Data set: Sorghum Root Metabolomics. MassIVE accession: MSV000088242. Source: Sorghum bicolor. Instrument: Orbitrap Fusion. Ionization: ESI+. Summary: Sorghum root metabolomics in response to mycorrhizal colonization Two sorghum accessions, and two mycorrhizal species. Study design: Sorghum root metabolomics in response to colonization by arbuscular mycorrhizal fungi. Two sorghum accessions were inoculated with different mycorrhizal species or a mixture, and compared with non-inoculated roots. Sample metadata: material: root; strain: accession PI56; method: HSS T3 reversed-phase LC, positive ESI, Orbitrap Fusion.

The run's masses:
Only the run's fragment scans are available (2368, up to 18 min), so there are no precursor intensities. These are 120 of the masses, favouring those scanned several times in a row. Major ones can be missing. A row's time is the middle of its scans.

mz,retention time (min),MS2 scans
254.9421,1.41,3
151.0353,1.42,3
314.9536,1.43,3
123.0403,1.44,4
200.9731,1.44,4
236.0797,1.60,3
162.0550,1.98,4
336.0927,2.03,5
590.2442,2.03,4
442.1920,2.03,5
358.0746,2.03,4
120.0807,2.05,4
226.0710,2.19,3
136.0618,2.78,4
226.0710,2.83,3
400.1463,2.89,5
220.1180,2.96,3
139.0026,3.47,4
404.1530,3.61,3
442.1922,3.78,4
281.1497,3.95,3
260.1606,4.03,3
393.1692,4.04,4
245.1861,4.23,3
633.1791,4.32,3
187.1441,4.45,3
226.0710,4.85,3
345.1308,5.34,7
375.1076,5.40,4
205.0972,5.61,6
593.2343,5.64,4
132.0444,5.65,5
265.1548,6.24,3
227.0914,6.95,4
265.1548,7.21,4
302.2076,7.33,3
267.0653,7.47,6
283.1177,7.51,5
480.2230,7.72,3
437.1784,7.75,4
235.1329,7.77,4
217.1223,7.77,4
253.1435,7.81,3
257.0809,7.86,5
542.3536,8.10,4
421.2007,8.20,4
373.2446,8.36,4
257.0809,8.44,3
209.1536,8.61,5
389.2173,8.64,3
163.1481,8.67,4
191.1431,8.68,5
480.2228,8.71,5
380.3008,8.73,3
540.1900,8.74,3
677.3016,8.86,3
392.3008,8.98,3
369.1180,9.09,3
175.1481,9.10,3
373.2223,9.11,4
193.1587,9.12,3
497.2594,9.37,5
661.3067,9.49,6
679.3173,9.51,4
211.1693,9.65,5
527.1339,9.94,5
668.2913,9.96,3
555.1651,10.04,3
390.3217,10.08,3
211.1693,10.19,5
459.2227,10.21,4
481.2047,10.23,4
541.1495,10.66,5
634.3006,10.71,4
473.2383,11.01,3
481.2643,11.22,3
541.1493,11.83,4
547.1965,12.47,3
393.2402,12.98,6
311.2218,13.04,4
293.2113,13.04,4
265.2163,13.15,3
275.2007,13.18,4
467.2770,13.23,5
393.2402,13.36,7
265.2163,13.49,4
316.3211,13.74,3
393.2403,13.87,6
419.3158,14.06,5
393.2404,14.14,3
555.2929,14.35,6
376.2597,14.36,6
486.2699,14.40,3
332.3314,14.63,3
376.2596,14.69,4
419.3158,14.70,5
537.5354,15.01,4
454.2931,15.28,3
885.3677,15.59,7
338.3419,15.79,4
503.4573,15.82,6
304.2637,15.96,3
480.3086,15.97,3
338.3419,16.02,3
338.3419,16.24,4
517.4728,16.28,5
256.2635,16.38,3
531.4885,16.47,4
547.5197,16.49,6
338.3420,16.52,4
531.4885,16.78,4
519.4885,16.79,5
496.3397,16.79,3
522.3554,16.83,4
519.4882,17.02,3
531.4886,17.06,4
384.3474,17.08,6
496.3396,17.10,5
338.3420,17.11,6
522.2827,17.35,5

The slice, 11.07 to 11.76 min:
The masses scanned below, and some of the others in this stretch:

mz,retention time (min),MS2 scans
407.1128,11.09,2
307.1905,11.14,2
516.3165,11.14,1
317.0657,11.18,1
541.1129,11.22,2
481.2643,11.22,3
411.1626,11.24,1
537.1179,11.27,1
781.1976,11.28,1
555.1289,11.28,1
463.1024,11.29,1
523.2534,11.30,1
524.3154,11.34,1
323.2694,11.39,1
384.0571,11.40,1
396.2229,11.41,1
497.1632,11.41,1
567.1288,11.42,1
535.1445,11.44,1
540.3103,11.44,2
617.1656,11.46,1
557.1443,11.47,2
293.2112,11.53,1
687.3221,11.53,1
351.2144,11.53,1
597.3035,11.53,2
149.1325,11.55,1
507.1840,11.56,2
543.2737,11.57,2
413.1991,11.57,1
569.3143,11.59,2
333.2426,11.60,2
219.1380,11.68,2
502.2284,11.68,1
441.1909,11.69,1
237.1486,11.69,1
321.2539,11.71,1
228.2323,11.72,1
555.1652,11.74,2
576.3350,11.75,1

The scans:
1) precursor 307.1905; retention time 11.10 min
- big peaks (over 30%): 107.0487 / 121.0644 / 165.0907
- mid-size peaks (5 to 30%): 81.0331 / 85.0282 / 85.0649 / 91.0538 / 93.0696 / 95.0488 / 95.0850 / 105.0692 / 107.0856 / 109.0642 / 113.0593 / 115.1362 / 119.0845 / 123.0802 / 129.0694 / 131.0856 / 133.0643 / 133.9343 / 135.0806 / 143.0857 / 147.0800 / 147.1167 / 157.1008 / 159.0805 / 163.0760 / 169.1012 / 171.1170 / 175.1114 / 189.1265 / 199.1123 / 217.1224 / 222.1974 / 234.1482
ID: Assigned product ions: 165.0907 C10H13O2+, 121.0644 C8H9O+, 107.0487 C7H7O+, 95.0488 C6H7O+. The ion is C18H27O4+. Estimated probability 0.98.

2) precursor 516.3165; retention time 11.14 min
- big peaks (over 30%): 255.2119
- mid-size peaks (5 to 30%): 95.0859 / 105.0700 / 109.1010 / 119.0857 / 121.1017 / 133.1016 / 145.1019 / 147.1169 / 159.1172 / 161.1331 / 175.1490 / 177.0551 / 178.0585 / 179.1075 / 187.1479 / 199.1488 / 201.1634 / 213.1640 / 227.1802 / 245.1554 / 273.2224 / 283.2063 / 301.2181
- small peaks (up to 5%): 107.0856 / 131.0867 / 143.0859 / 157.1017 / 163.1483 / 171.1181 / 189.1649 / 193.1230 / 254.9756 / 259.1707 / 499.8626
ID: Fragments with one fitting formula: 147.1169 C11H15+, 109.1010 C8H13+, 105.0700 C8H9+.

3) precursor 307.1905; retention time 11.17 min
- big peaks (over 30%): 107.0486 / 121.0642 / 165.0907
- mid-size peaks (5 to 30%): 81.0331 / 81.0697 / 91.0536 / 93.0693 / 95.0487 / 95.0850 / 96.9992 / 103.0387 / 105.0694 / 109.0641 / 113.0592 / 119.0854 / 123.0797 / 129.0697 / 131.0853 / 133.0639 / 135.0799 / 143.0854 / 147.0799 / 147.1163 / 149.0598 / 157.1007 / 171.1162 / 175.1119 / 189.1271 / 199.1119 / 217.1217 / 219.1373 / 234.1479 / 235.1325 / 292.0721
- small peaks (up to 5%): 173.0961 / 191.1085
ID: Peaks explained: 165.0907 C10H13O2+, 107.0486 C7H7O+. The ion is C18H27O4+. Estimated probability 0.98.

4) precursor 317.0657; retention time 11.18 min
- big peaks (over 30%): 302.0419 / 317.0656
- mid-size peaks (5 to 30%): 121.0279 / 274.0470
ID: The ion is C16H13O7+. Estimated probability 1.00.

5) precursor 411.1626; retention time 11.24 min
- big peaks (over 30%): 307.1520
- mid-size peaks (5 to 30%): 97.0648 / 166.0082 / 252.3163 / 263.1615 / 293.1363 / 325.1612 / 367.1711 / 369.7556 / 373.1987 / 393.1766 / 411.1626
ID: Losses from the precursor: C3H2O3 to 325.1612. Fragments with one fitting formula: 97.0648 C6H9O+.

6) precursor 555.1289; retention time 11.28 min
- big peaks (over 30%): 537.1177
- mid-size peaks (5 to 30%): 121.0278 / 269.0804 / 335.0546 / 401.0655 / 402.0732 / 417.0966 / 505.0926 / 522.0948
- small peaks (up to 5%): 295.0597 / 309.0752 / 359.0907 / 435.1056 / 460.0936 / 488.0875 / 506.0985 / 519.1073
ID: Peaks explained: 537.1177 C31H21O9+, 417.0966 C24H17O7+, 269.0804 C16H13O4+. Ion C31H23O10+, likely [M+H]+ of C31H22O10; structure open. Estimated probability 0.96.

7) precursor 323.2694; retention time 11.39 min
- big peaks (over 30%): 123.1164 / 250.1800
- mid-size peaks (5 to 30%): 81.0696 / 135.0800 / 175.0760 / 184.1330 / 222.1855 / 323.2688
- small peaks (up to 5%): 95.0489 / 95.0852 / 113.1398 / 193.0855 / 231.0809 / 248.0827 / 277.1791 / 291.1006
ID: Assigned product ions: 250.1800 C15H24NO2+, 184.1330 C10H18NO2+, 135.0800 C9H11O+, 123.1164 C9H15+. The ion is C19H35N2O2+. Estimated probability 0.99.

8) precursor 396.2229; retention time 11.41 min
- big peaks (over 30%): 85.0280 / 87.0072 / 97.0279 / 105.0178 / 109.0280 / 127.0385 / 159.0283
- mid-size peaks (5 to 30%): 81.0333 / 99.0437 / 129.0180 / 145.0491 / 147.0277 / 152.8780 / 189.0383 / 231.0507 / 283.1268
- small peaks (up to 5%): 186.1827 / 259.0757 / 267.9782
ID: Assigned ions: 127.0385 C6H7O3+, 105.0178 C3H5O4+, 85.0280 C4H5O2+. Ion C17H34NO9+, likely [M+NH4]+ of C17H30O9; structure open. Estimated probability 0.99. Class: Fatty Acyls.
Structure candidates for C17H30O9 [M+NH4]+, most likely first:
  CCCCCCCCOC1OC(COC(=O)CC(=O)O)C(O)C(O)C1O (in silico), p=0.17
  something else, p=0.83

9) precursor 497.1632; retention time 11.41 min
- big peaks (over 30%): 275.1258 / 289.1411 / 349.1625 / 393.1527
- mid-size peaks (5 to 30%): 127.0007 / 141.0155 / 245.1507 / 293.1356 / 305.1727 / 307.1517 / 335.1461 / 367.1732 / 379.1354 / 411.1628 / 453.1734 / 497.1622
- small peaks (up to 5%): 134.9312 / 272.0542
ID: Assigned ions: 393.1527 C20H25O8+, 349.1625 C19H25O6+, 289.1411 C15H22NaO4+, 245.1507 C14H22NaO2+. Ion C21H30NaO12+, likely [M+Na]+ of C21H30O12; structure open. Estimated probability 0.94.

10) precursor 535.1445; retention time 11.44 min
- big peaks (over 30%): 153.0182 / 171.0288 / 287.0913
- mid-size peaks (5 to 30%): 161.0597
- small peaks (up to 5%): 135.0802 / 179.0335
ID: Fragment formulas: 287.0913 C16H15O5+, 153.0182 C7H5O4+. The ion is C25H27O13+. Estimated probability 1.00. Class: Flavonoids.

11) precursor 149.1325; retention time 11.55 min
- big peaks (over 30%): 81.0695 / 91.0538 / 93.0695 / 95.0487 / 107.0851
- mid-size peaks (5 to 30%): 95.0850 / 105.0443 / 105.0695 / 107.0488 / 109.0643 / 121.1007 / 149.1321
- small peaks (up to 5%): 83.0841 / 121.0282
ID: Peaks explained: 107.0851 C8H11+, 93.0695 C7H9+, 81.0695 C6H9+. The ion is C11H17+. Estimated probability 1.00.

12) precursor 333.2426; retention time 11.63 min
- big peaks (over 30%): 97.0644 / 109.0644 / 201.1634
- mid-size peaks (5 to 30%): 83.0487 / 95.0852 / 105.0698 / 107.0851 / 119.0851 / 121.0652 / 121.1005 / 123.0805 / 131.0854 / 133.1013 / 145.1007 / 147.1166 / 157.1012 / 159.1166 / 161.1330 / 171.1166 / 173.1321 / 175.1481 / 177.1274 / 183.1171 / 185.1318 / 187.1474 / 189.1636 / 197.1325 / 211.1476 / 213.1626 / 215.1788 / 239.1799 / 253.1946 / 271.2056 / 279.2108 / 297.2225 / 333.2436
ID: Fragments: 253.1946 C19H25+, 201.1634 C15H21+, 109.0644 C7H9O+, 97.0644 C6H9O+. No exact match. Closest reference: 17alpha-hydroxyprogesterone, CC(=O)C1(O)CCC2C3CC=C4CC(=O)CCC4(C)C3CCC21C ([M+H]+ 331.2268), shifted by +2.0157 (+H2). Likely C21H32O3, observed as [M+H]+. The scaffold is a hypothesis.

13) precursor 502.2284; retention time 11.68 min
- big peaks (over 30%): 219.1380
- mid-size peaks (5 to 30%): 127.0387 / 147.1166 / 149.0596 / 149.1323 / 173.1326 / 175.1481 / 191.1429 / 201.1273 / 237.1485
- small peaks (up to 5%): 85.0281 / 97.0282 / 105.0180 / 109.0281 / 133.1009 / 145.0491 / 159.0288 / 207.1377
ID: Fragments: 219.1380 C14H19O2+, 147.1166 C11H15+. Ion C23H36NO11+, likely [M+NH4]+ of C23H32O11; structure open. Estimated probability 0.98.

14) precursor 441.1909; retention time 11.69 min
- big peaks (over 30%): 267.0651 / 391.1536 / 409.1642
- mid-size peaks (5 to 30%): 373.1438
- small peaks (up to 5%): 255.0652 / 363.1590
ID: Fragments: 409.1642 C24H25O6+, 391.1536 C24H23O5+. Ion C25H29O7+, likely [M+H]+ of C25H28O7; structure open. Estimated probability 0.89.

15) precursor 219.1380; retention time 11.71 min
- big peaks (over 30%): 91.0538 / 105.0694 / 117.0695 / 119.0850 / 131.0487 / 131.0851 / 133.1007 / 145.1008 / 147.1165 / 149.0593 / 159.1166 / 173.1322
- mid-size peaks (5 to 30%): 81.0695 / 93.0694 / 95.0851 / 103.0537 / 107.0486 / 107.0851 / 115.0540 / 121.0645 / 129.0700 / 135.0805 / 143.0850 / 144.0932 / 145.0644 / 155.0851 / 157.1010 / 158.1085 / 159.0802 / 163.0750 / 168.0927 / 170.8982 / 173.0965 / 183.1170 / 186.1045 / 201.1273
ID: Fragments: 173.1322 C13H17+, 147.1165 C11H15+. The ion is C14H19O2+. Estimated probability 1.00.

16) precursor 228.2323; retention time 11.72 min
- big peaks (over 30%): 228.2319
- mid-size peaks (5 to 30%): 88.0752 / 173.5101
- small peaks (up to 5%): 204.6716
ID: The ion is C14H30NO+. This scan alone may not settle the call.

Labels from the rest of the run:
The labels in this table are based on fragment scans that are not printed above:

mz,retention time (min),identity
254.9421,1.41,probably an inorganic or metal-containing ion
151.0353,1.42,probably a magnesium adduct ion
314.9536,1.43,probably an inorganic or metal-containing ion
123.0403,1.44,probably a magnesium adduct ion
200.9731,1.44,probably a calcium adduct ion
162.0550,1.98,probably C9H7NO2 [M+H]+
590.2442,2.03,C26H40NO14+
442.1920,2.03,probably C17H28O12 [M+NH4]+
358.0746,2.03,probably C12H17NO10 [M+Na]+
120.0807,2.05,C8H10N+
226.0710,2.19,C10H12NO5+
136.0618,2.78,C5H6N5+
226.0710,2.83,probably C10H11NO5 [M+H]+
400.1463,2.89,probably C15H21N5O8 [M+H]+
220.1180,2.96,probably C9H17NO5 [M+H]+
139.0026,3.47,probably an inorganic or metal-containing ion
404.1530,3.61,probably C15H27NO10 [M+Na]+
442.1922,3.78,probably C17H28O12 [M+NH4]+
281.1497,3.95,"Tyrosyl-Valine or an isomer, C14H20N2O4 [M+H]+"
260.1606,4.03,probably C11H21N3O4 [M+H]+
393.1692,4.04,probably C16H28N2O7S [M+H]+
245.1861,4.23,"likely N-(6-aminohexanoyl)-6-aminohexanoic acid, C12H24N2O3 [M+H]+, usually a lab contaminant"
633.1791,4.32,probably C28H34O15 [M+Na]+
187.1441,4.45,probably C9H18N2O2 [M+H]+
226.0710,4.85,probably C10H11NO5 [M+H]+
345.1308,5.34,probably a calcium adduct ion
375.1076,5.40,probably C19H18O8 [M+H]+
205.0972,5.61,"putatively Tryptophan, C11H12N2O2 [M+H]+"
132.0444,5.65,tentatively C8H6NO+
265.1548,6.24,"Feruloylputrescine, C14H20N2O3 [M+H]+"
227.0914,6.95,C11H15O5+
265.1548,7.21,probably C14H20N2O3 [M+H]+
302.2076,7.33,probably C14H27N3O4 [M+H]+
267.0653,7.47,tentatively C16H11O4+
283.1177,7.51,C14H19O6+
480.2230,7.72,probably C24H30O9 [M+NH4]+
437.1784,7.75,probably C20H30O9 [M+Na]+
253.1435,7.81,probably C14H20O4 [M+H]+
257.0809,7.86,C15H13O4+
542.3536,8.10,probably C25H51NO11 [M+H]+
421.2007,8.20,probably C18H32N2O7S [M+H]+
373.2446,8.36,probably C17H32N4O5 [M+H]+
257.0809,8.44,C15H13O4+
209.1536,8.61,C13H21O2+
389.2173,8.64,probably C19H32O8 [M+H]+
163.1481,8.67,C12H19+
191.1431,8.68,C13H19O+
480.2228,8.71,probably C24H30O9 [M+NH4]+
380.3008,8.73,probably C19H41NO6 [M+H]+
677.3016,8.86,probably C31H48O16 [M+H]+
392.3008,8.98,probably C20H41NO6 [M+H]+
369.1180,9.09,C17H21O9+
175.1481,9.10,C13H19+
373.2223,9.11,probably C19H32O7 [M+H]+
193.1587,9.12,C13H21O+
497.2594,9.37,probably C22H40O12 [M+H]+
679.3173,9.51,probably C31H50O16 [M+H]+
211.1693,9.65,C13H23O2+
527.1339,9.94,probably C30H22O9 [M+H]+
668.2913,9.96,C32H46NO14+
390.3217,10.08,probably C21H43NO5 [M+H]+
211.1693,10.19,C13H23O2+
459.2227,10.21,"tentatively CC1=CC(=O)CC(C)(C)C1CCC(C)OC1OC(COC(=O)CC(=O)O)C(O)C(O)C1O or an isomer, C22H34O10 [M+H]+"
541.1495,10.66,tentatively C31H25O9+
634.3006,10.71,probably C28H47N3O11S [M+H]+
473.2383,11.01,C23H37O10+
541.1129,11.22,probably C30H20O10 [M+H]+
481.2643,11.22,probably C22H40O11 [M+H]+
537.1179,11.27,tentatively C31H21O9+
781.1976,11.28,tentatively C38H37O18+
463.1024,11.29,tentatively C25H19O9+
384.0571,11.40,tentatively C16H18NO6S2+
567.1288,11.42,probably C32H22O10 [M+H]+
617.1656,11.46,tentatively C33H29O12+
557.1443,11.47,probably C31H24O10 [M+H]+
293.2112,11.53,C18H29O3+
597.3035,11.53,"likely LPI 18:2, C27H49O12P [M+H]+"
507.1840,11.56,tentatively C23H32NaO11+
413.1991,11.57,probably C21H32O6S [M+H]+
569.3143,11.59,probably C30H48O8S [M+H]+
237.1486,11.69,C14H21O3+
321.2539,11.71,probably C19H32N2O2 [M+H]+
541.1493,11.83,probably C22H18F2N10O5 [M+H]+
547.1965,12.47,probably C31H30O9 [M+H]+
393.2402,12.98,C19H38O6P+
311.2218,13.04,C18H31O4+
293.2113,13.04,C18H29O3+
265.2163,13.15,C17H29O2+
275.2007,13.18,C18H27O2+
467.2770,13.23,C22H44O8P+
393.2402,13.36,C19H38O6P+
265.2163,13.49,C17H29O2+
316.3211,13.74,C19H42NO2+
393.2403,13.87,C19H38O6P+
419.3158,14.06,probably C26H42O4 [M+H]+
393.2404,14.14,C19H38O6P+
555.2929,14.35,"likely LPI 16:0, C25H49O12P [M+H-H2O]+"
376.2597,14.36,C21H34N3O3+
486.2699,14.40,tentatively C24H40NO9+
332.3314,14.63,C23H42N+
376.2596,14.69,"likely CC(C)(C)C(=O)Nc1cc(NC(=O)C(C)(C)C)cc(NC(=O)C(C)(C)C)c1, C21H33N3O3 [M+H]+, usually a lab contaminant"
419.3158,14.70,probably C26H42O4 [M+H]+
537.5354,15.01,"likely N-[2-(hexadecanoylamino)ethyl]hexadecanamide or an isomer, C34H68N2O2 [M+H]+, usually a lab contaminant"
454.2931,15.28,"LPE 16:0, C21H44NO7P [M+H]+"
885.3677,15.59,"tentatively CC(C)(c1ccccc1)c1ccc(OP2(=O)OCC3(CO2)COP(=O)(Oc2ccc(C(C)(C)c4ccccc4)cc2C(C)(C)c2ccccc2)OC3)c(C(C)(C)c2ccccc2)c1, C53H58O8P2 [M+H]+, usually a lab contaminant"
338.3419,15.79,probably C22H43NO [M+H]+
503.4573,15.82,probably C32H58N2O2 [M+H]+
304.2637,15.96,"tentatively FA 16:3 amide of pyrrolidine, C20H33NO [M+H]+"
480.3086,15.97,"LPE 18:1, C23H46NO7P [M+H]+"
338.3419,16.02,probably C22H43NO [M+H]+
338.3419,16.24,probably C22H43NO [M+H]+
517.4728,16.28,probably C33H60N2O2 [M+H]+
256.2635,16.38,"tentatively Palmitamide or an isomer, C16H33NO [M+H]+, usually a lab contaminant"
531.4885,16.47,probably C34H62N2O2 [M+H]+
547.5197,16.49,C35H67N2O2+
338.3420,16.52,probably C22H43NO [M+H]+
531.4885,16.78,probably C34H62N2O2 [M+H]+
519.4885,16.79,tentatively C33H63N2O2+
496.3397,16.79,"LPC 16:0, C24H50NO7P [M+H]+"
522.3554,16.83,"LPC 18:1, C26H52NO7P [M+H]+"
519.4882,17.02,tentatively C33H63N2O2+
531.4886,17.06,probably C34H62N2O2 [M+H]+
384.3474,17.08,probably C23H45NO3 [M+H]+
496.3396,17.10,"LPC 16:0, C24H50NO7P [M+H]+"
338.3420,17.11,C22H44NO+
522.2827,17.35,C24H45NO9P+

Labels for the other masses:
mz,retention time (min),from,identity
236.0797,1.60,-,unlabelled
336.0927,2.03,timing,probably [M+H]+ of the molecule that gives 358.0746 (C12H17NO10)
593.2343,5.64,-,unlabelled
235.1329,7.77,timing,probably [M+H-H2O]+ of the molecule that gives 253.1435 (C14H20O4)
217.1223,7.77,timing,probably [M+H-2H2O]+ of the molecule that gives 253.1435 (C14H20O4)
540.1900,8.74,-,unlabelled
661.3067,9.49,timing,probably [M+H-H2O]+ of the molecule that gives 679.3173 (C31H50O16)
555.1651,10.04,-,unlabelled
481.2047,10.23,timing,probably [M+Na]+ of the molecule that gives 459.2227 (C22H34O10)
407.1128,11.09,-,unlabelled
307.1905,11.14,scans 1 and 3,C18H27O4+
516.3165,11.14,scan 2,unlabelled
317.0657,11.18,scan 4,C16H13O7+
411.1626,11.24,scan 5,unlabelled
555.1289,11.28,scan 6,probably C31H22O10 [M+H]+
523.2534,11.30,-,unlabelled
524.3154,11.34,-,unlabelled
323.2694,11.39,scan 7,C19H35N2O2+
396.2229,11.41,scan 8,probably C17H30O9 [M+NH4]+
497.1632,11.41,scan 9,probably C21H30O12 [M+Na]+
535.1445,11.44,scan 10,C25H27O13+
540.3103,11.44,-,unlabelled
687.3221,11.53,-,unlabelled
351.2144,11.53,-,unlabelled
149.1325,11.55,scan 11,C11H17+
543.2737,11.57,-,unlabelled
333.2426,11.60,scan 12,probably C21H32O3 [M+H]+
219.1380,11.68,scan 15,C14H19O2+
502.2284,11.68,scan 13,probably C23H32O11 [M+NH4]+
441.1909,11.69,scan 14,probably C25H28O7 [M+H]+
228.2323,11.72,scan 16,probably C14H30NO+
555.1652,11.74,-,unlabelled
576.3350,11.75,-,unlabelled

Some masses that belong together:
- At 2.03 min, 2 masses probably come from one molecule, C12H17NO10: 358.0746 [M+Na]+ and 336.0927 [M+H]+.
- At 7.81 min, 3 masses probably come from one molecule, C14H20O4: 253.1435 [M+H]+, 235.1329 [M+H-H2O]+ and 217.1223 [M+H-2H2O]+.
- At 9.51 min, 2 masses probably come from one molecule, C31H50O16: 679.3173 [M+H]+ and 661.3067 [M+H-H2O]+.
- At 10.21 min, 2 masses probably come from one molecule, tentatively CC1=CC(=O)CC(C)(C)C1CCC(C)OC1OC(COC(=O)CC(=O)O)C(O)C(O)C1O or an isomer (C22H34O10): 459.2227 [M+H]+ and 481.2047 [M+Na]+.